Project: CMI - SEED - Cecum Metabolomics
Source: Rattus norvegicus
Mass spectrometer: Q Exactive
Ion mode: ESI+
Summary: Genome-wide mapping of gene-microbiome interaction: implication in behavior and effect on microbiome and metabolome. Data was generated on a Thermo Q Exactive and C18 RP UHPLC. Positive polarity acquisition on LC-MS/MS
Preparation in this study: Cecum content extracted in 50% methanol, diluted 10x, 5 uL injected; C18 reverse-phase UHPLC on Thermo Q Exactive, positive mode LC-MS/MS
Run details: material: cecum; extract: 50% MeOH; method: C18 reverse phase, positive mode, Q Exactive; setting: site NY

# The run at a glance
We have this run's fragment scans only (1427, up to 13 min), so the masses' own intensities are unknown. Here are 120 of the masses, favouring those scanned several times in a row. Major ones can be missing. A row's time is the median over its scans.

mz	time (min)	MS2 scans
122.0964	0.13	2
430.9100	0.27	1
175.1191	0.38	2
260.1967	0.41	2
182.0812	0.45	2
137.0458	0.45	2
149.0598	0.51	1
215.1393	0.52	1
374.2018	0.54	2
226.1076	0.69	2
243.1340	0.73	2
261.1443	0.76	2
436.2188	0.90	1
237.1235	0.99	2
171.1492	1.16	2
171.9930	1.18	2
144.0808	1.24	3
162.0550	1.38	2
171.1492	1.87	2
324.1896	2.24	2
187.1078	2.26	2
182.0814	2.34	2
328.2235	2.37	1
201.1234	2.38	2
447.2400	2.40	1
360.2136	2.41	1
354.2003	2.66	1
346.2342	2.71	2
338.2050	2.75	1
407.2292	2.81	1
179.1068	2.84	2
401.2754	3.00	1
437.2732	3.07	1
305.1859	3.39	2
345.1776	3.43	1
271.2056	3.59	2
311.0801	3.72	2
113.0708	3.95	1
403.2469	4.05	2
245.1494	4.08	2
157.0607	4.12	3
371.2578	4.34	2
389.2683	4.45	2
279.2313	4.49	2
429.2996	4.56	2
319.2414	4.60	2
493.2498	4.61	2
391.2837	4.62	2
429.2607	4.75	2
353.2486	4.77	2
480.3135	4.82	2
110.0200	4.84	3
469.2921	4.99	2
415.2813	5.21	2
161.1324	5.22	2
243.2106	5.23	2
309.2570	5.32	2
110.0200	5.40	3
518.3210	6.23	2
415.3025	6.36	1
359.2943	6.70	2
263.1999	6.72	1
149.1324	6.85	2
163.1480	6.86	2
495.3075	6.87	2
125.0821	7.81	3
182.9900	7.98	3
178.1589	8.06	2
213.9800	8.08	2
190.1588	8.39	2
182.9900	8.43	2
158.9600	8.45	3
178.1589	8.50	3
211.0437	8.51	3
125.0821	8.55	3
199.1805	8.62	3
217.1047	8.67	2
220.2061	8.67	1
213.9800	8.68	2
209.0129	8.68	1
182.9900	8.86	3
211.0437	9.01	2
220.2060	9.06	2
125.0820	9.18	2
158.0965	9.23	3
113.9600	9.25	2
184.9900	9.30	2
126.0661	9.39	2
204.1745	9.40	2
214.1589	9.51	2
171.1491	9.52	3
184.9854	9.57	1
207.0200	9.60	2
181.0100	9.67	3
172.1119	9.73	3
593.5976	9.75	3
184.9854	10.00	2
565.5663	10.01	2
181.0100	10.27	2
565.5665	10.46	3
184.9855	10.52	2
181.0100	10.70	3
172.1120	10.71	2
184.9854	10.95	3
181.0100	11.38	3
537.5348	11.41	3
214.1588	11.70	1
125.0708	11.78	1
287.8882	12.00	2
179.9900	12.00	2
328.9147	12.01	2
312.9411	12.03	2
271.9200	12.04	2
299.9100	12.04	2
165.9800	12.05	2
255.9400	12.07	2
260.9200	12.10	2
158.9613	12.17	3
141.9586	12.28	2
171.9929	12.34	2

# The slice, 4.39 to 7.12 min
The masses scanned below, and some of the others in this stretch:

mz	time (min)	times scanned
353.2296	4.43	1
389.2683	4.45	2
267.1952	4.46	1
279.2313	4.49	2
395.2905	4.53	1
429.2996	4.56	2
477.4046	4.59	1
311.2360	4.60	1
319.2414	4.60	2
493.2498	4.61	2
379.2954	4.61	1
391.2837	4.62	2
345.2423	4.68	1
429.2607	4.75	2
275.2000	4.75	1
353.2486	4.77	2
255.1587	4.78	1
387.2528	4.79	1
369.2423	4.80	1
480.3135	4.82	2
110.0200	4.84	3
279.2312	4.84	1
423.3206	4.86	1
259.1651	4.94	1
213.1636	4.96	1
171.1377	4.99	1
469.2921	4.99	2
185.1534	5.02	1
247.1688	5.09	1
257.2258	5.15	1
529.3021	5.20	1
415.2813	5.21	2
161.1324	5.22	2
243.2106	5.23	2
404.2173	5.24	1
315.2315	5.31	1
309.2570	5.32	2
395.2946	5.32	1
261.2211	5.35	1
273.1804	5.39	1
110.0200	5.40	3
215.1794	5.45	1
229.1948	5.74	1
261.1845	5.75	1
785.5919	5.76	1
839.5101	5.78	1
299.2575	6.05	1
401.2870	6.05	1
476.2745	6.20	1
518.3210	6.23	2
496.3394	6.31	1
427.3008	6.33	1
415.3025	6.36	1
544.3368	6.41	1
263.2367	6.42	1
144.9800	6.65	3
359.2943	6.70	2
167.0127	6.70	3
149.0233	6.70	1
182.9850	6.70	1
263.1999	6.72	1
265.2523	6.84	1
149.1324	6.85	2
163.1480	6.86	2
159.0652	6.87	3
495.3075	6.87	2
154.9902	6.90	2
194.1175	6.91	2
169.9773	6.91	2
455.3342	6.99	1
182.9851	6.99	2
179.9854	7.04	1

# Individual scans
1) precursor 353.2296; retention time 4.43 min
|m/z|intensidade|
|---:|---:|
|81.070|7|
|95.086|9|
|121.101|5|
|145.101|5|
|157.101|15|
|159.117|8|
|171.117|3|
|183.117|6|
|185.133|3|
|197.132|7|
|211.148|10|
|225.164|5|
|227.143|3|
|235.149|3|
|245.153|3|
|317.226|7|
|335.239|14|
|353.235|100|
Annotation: Small ions: 171.117 C13H15+, 159.117 C12H15+, 157.101 C12H13+, 145.101 C11H13+, 121.101 C9H13+, 95.086 C7H11+, 81.070 C6H9+.

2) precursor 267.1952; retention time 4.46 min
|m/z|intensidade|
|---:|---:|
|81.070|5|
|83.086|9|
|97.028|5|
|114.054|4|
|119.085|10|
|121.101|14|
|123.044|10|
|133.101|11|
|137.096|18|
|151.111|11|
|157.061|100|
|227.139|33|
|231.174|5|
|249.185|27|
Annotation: Ion formula probably C16H27O3+. Much of the strong signal is not assigned to this ion.

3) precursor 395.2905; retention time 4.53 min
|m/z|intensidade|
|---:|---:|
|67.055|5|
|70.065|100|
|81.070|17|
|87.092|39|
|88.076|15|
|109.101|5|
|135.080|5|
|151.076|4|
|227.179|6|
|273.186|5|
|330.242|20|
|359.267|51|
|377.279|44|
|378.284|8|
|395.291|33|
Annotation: Ion C22H39N2O4+, likely [M+H]+ of C22H38N2O4; structure open.
Assigned peaks:
67.055 C5H7+
70.065 C4H8N+
81.070 C6H9+
87.092 C4H11N2+
88.076 C4H10NO+
109.101 C8H13+
135.080 C9H11O+
151.076 C9H11O2+
330.242 C21H32NO2+
377.279 C22H37N2O3+ loss of H2O
395.291 C22H39N2O4+ (precursor)

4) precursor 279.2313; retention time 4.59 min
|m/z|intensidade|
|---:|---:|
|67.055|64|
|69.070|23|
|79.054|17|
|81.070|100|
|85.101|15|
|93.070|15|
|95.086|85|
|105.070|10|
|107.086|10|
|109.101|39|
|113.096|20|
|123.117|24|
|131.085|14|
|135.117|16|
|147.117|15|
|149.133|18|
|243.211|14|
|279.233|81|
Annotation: Composition C18H31O2+; not identified further.
Assigned peaks:
67.055 C5H7+
69.070 C5H9+
79.054 C6H7+
81.070 C6H9+ loss of C12H22O2
85.101 C6H13+ loss of C12H18O2
93.070 C7H9+ loss of C11H22O2
95.086 C7H11+ loss of C11H20O2
105.070 C8H9+ loss of C10H22O2
107.086 C8H11+ loss of C10H20O2
109.101 C8H13+ loss of C10H18O2
113.096 C7H13O+ loss of C11H18O
123.117 C9H15+ loss of C9H16O2
131.085 C10H11+
135.117 C10H15+ loss of C8H16O2
147.117 C11H15+ loss of C7H16O2
149.133 C11H17+ loss of C7H14O2
243.211 C18H27+ loss of 2 H2O
279.233 C18H31O2+ (precursor)

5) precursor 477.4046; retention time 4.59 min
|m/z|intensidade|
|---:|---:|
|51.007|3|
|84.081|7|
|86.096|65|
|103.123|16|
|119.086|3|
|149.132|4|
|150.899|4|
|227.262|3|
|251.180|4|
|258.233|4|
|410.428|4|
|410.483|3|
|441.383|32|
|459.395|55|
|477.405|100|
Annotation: Ion C29H53N2O3+, likely [M+H]+ of C29H52N2O3; structure open. Class: Steroids and steroid derivatives.
Assigned peaks:
84.081 C5H10N+
86.096 C5H12N+
103.123 C5H15N2+
119.086 C9H11+
149.132 C11H17+
251.180 C19H23+
441.383 C29H49N2O+ loss of 2 H2O
459.395 C29H51N2O2+ loss of H2O
477.405 C29H53N2O3+ (precursor)
Possible structures for C29H52N2O3 [M+H]+ (probability):
CC(CCC(=O)NCCCCCN)C1CCC2C3CC(O)C4CC(O)CCC4(C)C3CCC12C (in silico): 10%
CC(CCC(=O)NCCCN(C)C)C1CCC2C3CCC4CC(O)CCC4(C)C3CC(O)C12C: 5%
something else: 85%

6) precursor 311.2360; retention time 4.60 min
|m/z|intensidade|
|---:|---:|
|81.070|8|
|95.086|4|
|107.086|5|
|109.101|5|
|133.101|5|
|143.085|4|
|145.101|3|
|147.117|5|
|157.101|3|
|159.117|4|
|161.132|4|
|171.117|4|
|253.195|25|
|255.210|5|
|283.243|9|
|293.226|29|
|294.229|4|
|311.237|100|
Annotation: Ion formula probably C22H31O+.
Assigned peaks:
81.070 C6H9+
95.086 C7H11+
107.086 C8H11+
109.101 C8H13+
133.101 C10H13+ loss of C12H18O
143.085 C11H11+ loss of C11H20O
145.101 C11H13+ loss of C11H18O
147.117 C11H15+ loss of C11H16O
157.101 C12H13+ loss of C10H18O
159.117 C12H15+ loss of C10H16O
161.132 C12H17+ loss of C10H14O
171.117 C13H15+ loss of C9H16O
253.195 C19H25+ loss of C3H6O
255.210 C19H27+ loss of C3H4O
283.243 C21H31+ loss of CO
293.226 C22H29+ loss of H2O
311.237 C22H31O+ (precursor)
Possible structures (probability):
CC(C=O)C1CCC2C3=CC=C4CC(O)CCC4(C)C3CCC21C as [M+H-H2O]+: 29%
CC(C=O)C1CCC2C3C(O)C=C4CC(O)CCC4(C)C3CCC12C as [M+H-2H2O]+: 6%
CC(C(=O)O)C1CCC2C3CCC4=CCC=CC4(C)C3CCC12C as [M+H-H2O]+: 6%
something else: 59%

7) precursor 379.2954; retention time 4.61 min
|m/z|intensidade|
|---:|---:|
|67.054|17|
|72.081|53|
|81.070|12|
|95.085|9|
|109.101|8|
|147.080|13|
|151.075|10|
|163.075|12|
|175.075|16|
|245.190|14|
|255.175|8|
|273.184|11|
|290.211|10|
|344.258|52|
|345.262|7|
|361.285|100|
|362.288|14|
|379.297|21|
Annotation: Ion C22H39N2O3+, likely [M+H]+ of C22H38N2O3; structure open.
Assigned peaks:
67.054 C5H7+
72.081 C4H10N+
81.070 C6H9+
95.085 C7H11+
109.101 C8H13+
147.080 C10H11O+
151.075 C9H11O2+
163.075 C10H11O2+
175.075 C11H11O2+
245.190 C17H25O+ loss of C5H14N2O2
290.211 C18H28NO2+ loss of C4H11NO
344.258 C22H34NO2+ loss of H2O + NH3
361.285 C22H37N2O2+ loss of H2O
379.297 C22H39N2O3+ (precursor)

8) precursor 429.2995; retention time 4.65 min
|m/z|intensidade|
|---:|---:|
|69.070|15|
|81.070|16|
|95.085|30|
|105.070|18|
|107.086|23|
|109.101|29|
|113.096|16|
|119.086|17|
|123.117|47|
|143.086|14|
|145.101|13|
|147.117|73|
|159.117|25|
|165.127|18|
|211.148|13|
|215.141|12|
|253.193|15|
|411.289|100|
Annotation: Composition C27H41O4+; not identified further.
Assigned peaks:
69.070 C5H9+
81.070 C6H9+
95.085 C7H11+
105.070 C8H9+
107.086 C8H11+
109.101 C8H13+
113.096 C7H13O+
119.086 C9H11+
123.117 C9H15+
143.086 C11H11+
145.101 C11H13+
147.117 C11H15+
159.117 C12H15+
165.127 C11H17O+
211.148 C16H19+
411.289 C27H39O3+ loss of H2O

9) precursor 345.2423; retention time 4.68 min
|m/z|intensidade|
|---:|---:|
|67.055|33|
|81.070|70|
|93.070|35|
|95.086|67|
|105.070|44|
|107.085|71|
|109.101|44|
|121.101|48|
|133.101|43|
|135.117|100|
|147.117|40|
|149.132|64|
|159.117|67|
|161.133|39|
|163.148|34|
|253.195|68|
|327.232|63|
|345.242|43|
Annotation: Composition C22H33O3+; not identified further.
Assigned peaks:
67.055 C5H7+
81.070 C6H9+
93.070 C7H9+
95.086 C7H11+
105.070 C8H9+
107.085 C8H11+
109.101 C8H13+
121.101 C9H13+
133.101 C10H13+
135.117 C10H15+
147.117 C11H15+ loss of C11H18O3
149.132 C11H17+ loss of C11H16O3
159.117 C12H15+ loss of C10H18O3
161.133 C12H17+ loss of C10H16O3
163.148 C12H19+ loss of C10H14O3
253.195 C19H25+ loss of C3H8O3
327.232 C22H31O2+ loss of H2O
345.242 C22H33O3+ (precursor)

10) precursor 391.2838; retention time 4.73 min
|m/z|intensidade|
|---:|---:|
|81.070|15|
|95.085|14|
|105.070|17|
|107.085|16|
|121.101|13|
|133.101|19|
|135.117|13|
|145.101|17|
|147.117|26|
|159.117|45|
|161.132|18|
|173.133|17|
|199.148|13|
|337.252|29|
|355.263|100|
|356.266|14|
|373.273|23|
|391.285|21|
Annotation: Ion C24H39O4+, likely [M+H]+ of C24H38O4; structure open. Class: Steroids and steroid derivatives.
Assigned peaks:
81.070 C6H9+
95.085 C7H11+
105.070 C8H9+
107.085 C8H11+
121.101 C9H13+
133.101 C10H13+
135.117 C10H15+
145.101 C11H13+
147.117 C11H15+
159.117 C12H15+
161.132 C12H17+
173.133 C13H17+
199.148 C15H19+ loss of C9H20O4
337.252 C24H33O+ loss of 3 H2O
355.263 C24H35O2+ loss of 2 H2O
373.273 C24H37O3+ loss of H2O
391.285 C24H39O4+ (precursor)
Possible structures (probability):
CC(CCC(=O)O)C1CCC2C3CC(=O)C4CC(O)CCC4(C)C3CCC12C as [M+H]+: 16%
3beta,7beta-Dihydroxychol-5-en-24-oic Acid, CC(CCC(=O)O)C1CCC2C3C(O)C=C4CC(O)CCC4(C)C3CCC12C as [M+H]+: 6%
Muricholic acid, CC(CCC(=O)O)C1CCC2C3C(O)C(O)C4CC(O)CCC4(C)C3CCC12C as [M+H-H2O]+: 4%
12alpha-hydroxy-3-oxo-5beta-cholan-24-oate, CC(CCC(=O)O)C1CCC2C3CCC4CC(=O)CCC4(C)C3CC(O)C12C as [M+H]+: 4%
something else: 70%

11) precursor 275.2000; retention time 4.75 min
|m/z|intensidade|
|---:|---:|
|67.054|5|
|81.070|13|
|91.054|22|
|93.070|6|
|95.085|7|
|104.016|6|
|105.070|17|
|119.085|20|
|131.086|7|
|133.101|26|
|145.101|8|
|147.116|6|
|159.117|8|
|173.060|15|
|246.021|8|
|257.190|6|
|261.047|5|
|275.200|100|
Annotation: Composition C18H27O2+; not identified further. Class: Fatty Acyls.
Assigned peaks:
67.054 C5H7+
81.070 C6H9+ loss of C12H18O2
91.054 C7H7+ loss of C11H20O2
93.070 C7H9+ loss of C11H18O2
95.085 C7H11+ loss of C11H16O2
105.070 C8H9+ loss of C10H18O2
119.085 C9H11+ loss of C9H16O2
131.086 C10H11+ loss of C8H16O2
133.101 C10H13+ loss of C8H14O2
145.101 C11H13+ loss of C7H14O2
147.116 C11H15+ loss of C7H12O2
159.117 C12H15+ loss of C6H12O2
257.190 C18H25O+ loss of H2O
275.200 C18H27O2+ (precursor)

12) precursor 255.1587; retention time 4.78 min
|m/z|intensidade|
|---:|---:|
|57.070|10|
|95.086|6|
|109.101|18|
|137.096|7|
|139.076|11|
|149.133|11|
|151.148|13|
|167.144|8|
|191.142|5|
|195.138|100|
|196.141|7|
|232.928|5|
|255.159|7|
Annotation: Ion C14H23O4+, likely [M+H]+ of C14H22O4; structure open.
Assigned peaks:
57.070 C4H9+ loss of C10H14O4
95.086 C7H11+ loss of C7H12O4
109.101 C8H13+ loss of C6H10O4
137.096 C9H13O+ loss of C5H10O3
139.076 C8H11O2+ loss of C6H12O2
149.133 C11H17+ loss of C3H6O4
151.148 C11H19+ loss of C3H4O4
167.144 C11H19O+ loss of C3H4O3
191.142 C13H19O+ loss of CH2O2 + H2O
195.138 C12H19O2+ loss of C2H4O2
255.159 C14H23O4+ (precursor)

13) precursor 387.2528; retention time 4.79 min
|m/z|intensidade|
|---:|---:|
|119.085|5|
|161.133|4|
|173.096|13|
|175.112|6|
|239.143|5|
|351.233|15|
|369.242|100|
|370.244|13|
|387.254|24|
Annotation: Composition C24H35O4+; not identified further. Class: Steroids and steroid derivatives.
Assigned peaks:
119.085 C9H11+
161.133 C12H17+
173.096 C12H13O+
175.112 C12H15O+
239.143 C17H19O+ loss of C7H16O3
351.233 C24H31O2+ loss of 2 H2O
369.242 C24H33O3+ loss of H2O
387.254 C24H35O4+ (precursor)

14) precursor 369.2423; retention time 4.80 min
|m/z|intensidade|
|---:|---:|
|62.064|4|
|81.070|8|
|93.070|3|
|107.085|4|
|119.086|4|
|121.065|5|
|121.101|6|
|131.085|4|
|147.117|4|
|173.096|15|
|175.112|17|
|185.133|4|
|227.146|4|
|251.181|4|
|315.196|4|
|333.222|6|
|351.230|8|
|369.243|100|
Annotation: Composition C24H33O3+; not identified further. Class: Steroids and steroid derivatives.
Assigned peaks:
81.070 C6H9+
93.070 C7H9+
107.085 C8H11+
119.086 C9H11+
121.065 C8H9O+
121.101 C9H13+
131.085 C10H11+
147.117 C11H15+
173.096 C12H13O+ loss of C12H20O2
175.112 C12H15O+ loss of C12H18O2
185.133 C14H17+ loss of C10H16O3
315.196 C20H27O3+ loss of C4H6
333.222 C24H29O+ loss of 2 H2O
351.230 C24H31O2+ loss of H2O
369.243 C24H33O3+ (precursor)

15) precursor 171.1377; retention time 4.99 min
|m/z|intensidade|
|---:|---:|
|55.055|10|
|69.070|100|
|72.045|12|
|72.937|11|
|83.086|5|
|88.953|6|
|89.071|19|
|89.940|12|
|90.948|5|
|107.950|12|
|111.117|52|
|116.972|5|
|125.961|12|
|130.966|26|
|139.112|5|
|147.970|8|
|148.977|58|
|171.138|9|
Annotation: Composition C10H19O2+; not identified further.

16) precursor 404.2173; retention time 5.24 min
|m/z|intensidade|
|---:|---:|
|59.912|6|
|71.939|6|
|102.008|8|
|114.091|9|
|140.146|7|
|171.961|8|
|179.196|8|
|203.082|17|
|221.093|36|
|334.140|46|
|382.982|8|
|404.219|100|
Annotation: Ion C21H30N3O5+, likely [M+H]+ of C21H29N3O5; structure open.
Assigned peaks:
114.091 C6H12NO+
203.082 C11H11N2O2+
221.093 C11H13N2O3+ loss of C10H17NO2
334.140 C16H20N3O5+ loss of C5H10
404.219 C21H30N3O5+ (precursor)

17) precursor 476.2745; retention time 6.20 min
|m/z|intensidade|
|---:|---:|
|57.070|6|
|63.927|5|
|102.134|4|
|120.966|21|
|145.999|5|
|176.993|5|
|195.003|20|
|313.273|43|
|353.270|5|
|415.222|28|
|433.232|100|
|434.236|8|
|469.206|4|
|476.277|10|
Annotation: Lipid LPE 16:0 (C21H44NO7P, [M+Na]+), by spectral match. The spectrum gives chain length, not branching or attachment site.
Assigned peaks:
145.999 C2H6NNaO3P+
176.993 C3H7NaO5P+
195.003 C3H9NaO6P+
313.273 C19H37O3+ loss of C2H7NNaO4P
415.222 C19H37NaO6P+ loss of C2H7NO
433.232 C19H39NaO7P+ loss of C2H5N
476.277 C21H44NNaO7P+ (precursor)

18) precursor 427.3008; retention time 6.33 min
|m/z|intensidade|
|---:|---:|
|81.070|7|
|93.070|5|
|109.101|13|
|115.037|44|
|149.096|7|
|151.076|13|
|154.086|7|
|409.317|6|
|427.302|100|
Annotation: Ion formula probably C22H44NaO6+. This scan alone may not settle the call.
Assigned peaks:
81.070 C6H9+
93.070 C7H9+
109.101 C8H13+
115.037 C3H8NaO3+
149.096 C10H13O+
151.076 C9H11O2+
427.302 C22H44NaO6+ (precursor)

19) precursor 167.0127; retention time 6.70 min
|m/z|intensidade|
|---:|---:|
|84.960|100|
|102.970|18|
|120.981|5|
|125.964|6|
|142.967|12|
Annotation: Likely inorganic or metal-containing ion.

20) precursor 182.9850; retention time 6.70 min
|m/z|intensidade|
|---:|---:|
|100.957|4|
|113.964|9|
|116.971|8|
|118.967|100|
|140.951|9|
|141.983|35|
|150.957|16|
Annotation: Likely inorganic or metal-containing ion.

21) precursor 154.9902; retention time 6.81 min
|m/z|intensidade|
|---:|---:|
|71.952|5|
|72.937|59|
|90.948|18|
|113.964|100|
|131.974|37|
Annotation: Likely inorganic or metal-containing ion.

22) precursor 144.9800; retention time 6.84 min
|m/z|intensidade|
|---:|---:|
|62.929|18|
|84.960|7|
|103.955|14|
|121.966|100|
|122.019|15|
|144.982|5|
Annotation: Likely inorganic or metal-containing ion.

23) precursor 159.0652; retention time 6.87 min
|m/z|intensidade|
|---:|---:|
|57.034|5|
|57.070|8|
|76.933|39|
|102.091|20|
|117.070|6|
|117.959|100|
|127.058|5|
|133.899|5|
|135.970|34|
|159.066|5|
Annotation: Likely inorganic or metal-containing ion. This scan alone may not settle the call.

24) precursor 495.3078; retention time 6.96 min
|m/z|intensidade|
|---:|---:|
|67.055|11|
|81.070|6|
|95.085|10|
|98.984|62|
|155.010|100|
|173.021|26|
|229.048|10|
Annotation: Ion C24H48O8P+, likely [M+H]+ of C24H47O8P; structure open. Class: Glycerophospholipids.
Assigned peaks:
67.055 C5H7+
81.070 C6H9+
95.085 C7H11+
98.984 H4O4P+
155.010 C3H8O5P+
173.021 C3H10O6P+
229.048 C6H14O7P+

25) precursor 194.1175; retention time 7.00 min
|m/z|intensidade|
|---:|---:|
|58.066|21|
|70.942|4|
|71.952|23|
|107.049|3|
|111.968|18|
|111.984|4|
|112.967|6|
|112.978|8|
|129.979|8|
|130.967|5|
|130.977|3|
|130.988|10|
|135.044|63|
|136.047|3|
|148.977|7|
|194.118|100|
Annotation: Ion C11H16NO2+, likely [M]+ of C11H16NO2; structure open.
Assigned peaks:
58.066 C3H8N+ loss of C8H8O2
107.049 C7H7O+ loss of C4H9NO
135.044 C8H7O2+ loss of C3H9N
194.118 C11H16NO2+ (precursor)
Possible structures for C11H16NO2 [M]+ (probability):
(4-carboxyphenyl)methyl-trimethylazanium, C[N+](C)(C)Cc1ccc(C(=O)O)cc1: 53%
something else: 47%

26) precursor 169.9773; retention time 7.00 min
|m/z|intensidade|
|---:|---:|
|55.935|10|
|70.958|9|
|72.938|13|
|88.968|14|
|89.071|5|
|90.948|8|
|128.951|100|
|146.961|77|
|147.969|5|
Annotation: Likely inorganic or metal-containing ion.

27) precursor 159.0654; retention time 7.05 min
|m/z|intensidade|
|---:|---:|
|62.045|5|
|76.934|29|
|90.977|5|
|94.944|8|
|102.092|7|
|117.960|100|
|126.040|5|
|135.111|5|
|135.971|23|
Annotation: Likely inorganic or metal-containing ion.

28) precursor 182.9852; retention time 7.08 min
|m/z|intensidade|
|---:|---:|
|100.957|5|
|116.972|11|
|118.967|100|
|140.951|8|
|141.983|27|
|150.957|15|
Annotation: Likely inorganic or metal-containing ion.

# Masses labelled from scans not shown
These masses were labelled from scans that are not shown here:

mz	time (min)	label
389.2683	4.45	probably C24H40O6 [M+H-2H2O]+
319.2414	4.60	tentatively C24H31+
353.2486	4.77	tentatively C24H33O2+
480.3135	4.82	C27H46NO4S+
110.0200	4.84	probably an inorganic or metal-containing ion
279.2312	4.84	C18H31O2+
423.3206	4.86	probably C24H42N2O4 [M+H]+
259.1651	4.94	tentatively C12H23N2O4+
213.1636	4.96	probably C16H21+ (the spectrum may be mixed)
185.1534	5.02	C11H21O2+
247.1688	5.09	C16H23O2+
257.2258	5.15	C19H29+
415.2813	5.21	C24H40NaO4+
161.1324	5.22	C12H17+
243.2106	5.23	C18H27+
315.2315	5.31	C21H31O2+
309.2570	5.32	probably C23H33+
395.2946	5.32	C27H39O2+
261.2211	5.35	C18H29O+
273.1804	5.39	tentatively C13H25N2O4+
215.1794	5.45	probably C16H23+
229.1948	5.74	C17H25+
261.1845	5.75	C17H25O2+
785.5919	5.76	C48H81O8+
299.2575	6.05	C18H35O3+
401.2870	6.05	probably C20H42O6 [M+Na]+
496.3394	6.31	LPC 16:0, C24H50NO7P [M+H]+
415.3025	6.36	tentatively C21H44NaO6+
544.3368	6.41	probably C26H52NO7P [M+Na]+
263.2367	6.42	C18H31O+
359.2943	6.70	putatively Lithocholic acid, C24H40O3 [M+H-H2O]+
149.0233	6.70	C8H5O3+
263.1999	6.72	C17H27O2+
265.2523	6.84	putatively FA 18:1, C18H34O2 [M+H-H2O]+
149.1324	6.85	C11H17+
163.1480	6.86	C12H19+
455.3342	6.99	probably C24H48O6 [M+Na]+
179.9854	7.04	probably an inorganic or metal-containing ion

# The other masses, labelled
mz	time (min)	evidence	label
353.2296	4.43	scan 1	unknown
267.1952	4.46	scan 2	tentatively C16H27O3+ (the spectrum may be mixed)
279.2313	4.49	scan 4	C18H31O2+
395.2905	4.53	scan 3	probably C22H38N2O4 [M+H]+
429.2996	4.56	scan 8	C27H41O4+
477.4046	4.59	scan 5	probably C29H52N2O3 [M+H]+
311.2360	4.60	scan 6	tentatively C22H31O+
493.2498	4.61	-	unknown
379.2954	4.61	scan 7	probably C22H38N2O3 [M+H]+
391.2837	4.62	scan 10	probably C24H38O4 [M+H]+
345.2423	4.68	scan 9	C22H33O3+
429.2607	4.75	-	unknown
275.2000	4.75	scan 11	C18H27O2+
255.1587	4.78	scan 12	probably C14H22O4 [M+H]+
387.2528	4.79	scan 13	C24H35O4+
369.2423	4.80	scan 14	C24H33O3+
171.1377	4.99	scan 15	probably C10H19O2+
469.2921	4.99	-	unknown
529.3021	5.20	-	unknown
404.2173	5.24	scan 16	probably C21H29N3O5 [M+H]+
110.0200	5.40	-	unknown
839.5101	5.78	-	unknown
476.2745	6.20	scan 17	putatively LPE 16:0, C21H44NO7P [M+Na]+
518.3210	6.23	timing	probably [M+Na]+ of the molecule that gives 496.3394 (LPC 16:0)
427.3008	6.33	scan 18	tentatively C22H44NaO6+
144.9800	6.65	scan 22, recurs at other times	probably an inorganic or metal-containing ion (perhaps background, or a peak's tail)
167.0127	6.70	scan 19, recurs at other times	probably an inorganic or metal-containing ion (perhaps background, or a peak's tail)
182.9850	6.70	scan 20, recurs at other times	probably an inorganic or metal-containing ion (perhaps background, or a peak's tail)
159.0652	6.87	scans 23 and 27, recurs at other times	probably an inorganic or metal-containing ion (perhaps background, or a peak's tail)
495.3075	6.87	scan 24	probably C24H47O8P [M+H]+
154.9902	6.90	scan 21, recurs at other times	probably an inorganic or metal-containing ion (perhaps background, or a peak's tail)
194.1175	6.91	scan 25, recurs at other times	probably C11H16NO2 [M]+ (perhaps background, or a peak's tail)
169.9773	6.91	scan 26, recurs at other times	probably an inorganic or metal-containing ion (perhaps background, or a peak's tail)
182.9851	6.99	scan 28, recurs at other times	probably an inorganic or metal-containing ion (perhaps background, or a peak's tail)

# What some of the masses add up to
- At 6.31 min, 2 masses probably come from one molecule, LPC 16:0 (C24H50NO7P): 496.3394 [M+H]+ and 518.3210 [M+Na]+.